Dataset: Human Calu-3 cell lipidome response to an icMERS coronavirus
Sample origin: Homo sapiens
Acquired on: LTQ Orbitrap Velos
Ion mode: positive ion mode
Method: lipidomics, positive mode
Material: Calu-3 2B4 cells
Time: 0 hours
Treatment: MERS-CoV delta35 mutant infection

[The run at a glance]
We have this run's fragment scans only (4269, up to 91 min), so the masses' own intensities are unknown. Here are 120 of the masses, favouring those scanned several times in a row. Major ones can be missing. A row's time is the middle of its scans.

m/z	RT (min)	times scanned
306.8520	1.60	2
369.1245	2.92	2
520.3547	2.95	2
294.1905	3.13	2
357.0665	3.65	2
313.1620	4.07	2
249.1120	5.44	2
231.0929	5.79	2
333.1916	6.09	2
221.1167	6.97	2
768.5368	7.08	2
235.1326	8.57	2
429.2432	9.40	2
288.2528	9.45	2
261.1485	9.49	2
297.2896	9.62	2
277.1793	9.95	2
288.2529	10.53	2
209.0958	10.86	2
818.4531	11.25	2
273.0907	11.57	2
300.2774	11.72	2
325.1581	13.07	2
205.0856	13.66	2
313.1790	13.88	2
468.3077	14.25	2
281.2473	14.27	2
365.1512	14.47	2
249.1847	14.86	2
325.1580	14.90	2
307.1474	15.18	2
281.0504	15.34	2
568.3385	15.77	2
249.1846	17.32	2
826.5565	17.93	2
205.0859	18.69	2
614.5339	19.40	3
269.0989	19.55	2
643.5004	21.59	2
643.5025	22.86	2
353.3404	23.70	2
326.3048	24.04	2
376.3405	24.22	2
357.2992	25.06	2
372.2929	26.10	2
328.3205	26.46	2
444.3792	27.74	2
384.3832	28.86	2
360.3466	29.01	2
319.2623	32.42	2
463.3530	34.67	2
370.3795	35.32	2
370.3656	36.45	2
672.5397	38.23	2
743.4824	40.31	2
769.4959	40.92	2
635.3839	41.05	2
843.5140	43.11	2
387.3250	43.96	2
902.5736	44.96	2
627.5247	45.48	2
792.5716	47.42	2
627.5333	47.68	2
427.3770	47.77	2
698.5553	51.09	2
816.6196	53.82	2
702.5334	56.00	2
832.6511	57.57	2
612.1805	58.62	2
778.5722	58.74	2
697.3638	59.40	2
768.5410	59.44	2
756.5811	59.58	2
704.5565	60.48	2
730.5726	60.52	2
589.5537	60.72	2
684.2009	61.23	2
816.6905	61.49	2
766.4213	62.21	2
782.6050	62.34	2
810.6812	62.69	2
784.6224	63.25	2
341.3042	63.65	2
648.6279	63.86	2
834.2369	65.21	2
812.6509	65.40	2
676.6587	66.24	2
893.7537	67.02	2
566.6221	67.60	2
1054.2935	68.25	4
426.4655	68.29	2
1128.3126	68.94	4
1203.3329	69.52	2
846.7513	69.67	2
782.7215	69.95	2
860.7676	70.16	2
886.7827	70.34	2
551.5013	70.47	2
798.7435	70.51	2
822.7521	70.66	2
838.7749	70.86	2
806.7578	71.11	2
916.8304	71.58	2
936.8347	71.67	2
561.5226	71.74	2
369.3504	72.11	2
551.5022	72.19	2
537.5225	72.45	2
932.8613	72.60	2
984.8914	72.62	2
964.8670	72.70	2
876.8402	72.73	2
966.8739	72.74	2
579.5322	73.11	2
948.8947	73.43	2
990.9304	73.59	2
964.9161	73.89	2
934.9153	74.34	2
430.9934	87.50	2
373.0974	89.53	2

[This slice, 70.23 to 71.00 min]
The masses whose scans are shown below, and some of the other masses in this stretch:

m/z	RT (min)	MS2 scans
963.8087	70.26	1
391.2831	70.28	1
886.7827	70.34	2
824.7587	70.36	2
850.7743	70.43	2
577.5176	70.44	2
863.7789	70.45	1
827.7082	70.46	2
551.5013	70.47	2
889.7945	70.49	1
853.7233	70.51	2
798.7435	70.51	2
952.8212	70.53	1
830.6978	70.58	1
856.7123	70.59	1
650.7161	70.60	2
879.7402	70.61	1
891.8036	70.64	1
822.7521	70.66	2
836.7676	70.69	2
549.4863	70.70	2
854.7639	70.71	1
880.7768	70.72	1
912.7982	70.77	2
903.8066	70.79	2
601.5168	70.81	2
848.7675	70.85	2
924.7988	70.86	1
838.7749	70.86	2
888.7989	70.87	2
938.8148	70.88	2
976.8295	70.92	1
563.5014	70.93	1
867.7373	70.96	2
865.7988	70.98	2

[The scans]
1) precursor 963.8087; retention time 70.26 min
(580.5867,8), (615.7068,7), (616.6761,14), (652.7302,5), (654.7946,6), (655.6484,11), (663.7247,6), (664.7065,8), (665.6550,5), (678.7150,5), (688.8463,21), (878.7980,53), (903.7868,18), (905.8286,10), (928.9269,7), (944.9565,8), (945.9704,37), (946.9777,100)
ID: Losses from the precursor: C2H4O2 to 903.7868. Tentative composition C61H107N2O6+. Another ion of the same compound would help confirm this.

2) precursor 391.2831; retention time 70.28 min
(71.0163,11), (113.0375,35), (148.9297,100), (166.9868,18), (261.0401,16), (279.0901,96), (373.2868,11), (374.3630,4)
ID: Tentative composition C24H39O4+. This scan alone may not settle the call. Much of the strong signal is not assigned to this ion.

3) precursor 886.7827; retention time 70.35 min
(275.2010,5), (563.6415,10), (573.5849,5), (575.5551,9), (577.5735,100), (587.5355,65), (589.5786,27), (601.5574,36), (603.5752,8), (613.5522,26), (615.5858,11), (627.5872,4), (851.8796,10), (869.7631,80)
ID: Tentative composition C56H104NO6+.

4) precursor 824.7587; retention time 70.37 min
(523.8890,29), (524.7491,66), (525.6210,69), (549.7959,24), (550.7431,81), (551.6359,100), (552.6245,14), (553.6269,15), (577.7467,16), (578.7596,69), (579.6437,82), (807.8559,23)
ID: Tentative composition C51H100NO6+. The selected precursor is its M+2 isotope peak.

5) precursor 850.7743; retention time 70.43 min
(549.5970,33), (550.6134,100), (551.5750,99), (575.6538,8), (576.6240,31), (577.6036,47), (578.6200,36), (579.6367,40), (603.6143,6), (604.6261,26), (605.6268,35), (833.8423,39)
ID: Tentative composition C53H102NO6+. The selected precursor is its M+2 isotope peak.

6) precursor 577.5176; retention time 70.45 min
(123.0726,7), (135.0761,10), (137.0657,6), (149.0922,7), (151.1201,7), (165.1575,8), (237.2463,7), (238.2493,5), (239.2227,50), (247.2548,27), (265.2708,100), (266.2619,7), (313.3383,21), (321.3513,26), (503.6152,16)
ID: Ion formula C37H69O4+; adduct and structure open. This scan alone may not settle the call.

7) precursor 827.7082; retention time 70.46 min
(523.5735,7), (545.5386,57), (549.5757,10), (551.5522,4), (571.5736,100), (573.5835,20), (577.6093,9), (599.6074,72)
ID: Ion formula C51H96NaO6+; adduct and structure open. This scan alone may not settle the call.

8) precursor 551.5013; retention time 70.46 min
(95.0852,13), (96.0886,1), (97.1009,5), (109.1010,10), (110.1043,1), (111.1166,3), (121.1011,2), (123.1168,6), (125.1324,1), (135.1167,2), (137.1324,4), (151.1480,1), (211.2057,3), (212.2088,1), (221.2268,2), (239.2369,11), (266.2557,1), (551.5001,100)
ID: Tentative composition C35H67O4+. This scan alone may not settle the call.

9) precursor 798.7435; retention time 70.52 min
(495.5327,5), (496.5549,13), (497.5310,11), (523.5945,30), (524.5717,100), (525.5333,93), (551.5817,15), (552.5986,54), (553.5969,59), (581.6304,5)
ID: Tentative composition C49H98NO6+. The selected precursor is its M+2 isotope peak.

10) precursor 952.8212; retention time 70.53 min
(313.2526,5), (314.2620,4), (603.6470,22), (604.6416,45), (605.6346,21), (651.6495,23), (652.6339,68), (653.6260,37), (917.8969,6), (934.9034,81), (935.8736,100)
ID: Tentative composition C61H108NO6+. The selected precursor is its M+2 isotope peak.

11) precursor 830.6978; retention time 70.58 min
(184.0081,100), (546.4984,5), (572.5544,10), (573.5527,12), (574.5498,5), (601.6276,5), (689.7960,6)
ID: Tentative composition C48H97NO7P+. This scan alone may not settle the call.

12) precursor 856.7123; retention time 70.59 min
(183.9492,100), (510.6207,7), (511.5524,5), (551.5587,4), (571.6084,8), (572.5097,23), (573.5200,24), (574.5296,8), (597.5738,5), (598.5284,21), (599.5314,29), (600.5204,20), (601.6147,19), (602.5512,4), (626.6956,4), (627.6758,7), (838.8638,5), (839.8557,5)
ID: Tentative composition C50H99NO7P+. This scan alone may not settle the call.

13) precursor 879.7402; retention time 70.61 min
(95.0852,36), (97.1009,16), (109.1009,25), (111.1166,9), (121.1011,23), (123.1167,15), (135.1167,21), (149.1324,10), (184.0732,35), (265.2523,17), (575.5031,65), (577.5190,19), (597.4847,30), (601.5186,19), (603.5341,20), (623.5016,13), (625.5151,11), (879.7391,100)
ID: Small ions: 135.1167 C10H15+, 121.1011 C9H13+, 109.1009 C8H13+, 97.1009 C7H13+, 95.0852 C7H11+.

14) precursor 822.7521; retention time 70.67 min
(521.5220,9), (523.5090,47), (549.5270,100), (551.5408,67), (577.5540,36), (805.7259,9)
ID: Tentative composition C51H100NO6+.

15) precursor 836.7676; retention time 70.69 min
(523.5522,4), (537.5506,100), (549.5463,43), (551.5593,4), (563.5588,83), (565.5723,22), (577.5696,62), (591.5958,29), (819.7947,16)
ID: Tentative composition C52H102NO6+. This scan alone may not settle the call.

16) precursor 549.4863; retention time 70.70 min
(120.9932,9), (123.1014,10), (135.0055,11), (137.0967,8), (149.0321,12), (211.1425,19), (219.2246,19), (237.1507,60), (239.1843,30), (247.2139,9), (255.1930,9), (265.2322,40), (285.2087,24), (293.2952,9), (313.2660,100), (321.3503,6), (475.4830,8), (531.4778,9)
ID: Peaks explained: 531.4778 C35H63O3+, 321.3503 C23H45+, 137.0967 C9H13O+. Tentative composition C35H65O4+.

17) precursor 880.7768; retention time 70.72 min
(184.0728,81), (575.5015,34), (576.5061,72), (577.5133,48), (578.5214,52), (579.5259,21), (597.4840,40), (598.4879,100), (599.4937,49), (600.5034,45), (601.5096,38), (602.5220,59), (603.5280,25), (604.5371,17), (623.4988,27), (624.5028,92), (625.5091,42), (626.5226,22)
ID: No annotation.

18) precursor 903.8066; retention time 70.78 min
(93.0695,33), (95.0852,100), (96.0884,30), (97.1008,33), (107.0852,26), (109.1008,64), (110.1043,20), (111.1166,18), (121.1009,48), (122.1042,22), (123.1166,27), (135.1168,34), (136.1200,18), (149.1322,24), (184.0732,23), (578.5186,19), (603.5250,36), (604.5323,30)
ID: Small ions: 135.1168 C10H15+, 121.1009 C9H13+, 109.1008 C8H13+, 95.0852 C7H11+, 93.0695 C7H9+. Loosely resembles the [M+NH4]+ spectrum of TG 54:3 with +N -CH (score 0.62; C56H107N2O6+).

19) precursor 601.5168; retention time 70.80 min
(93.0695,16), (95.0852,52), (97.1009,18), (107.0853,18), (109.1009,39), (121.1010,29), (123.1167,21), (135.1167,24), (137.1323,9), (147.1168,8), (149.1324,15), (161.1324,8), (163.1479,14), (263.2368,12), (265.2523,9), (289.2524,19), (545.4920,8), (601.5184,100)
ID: Assigned ions: 109.1009 C8H13+, 95.0852 C7H11+. C39H69O4+; most likely C39H70O5 as [M+H-H2O]+. No structure assigned.

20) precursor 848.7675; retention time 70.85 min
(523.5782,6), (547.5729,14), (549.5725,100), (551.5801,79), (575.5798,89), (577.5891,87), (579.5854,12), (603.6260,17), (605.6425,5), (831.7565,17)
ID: Tentative composition C53H102NO6+. This scan alone may not settle the call.

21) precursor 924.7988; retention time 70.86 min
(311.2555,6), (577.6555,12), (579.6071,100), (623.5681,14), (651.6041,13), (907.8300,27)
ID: Ion formula C59H106NO6+; adduct and structure open.

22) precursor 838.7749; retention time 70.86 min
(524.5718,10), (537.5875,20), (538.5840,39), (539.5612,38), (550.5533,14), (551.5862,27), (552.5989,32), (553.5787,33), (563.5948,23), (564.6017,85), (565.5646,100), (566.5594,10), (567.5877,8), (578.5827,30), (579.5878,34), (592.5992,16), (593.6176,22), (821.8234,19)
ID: Tentative composition C52H102NO6+. The selected precursor is its M+2 isotope peak.

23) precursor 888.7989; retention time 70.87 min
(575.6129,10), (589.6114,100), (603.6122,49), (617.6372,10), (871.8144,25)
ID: Tentative composition C56H106NO6+. This scan alone may not settle the call.

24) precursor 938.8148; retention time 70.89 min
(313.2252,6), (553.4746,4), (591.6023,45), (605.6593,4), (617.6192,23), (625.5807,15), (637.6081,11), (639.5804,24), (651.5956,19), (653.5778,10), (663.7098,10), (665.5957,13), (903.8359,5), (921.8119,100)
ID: Tentative composition C60H108NO6+.

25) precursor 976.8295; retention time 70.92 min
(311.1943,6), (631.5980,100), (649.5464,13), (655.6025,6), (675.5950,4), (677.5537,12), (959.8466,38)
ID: Tentative composition C63H110NO6+. This scan alone may not settle the call.

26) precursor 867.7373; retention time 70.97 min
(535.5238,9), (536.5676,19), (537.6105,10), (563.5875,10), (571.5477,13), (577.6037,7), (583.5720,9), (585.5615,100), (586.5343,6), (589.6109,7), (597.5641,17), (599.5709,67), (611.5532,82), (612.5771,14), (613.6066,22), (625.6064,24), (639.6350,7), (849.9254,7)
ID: Ion formula C54H100NaO6+; adduct and structure open. This scan alone may not settle the call.

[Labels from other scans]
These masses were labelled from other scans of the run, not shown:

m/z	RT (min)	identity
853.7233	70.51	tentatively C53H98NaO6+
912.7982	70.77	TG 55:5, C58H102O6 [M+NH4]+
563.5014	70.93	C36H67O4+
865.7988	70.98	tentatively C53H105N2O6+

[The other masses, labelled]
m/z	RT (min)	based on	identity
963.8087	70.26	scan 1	tentatively C61H107N2O6+
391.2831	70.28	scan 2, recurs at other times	tentatively C24H39O4+ (the spectrum may be mixed) (perhaps background, or a peak's tail)
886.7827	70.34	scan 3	tentatively C56H104NO6+
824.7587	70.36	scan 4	perhaps an isotope peak of C51H100NO6+
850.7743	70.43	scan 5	perhaps an isotope peak of C53H102NO6+
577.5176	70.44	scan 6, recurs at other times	probably C37H69O4+ (perhaps background, or a peak's tail)
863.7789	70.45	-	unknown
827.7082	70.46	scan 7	probably C51H96NaO6+
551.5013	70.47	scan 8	tentatively C35H67O4+
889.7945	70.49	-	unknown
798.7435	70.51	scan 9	perhaps an isotope peak of C49H98NO6+
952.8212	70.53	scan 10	perhaps an isotope peak of C61H108NO6+
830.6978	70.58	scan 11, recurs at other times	tentatively C48H97NO7P+ (perhaps background, or a peak's tail)
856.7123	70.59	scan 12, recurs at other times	tentatively C50H99NO7P+ (perhaps background, or a peak's tail)
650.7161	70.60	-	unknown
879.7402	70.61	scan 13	unknown
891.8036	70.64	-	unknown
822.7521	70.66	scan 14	tentatively C51H100NO6+
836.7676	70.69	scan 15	tentatively C52H102NO6+
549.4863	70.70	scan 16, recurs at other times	tentatively C35H65O4+ (perhaps background, or a peak's tail)
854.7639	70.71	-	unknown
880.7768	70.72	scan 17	unknown
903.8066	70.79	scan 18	unknown
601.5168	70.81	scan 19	probably C39H70O5 [M+H-H2O]+
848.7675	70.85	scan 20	tentatively C53H102NO6+
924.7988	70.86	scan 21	C59H106NO6+
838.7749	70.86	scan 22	perhaps an isotope peak of C52H102NO6+
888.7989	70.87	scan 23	tentatively C56H106NO6+
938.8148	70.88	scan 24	tentatively C60H108NO6+
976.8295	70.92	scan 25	tentatively C63H110NO6+
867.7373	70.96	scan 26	probably C54H100NaO6+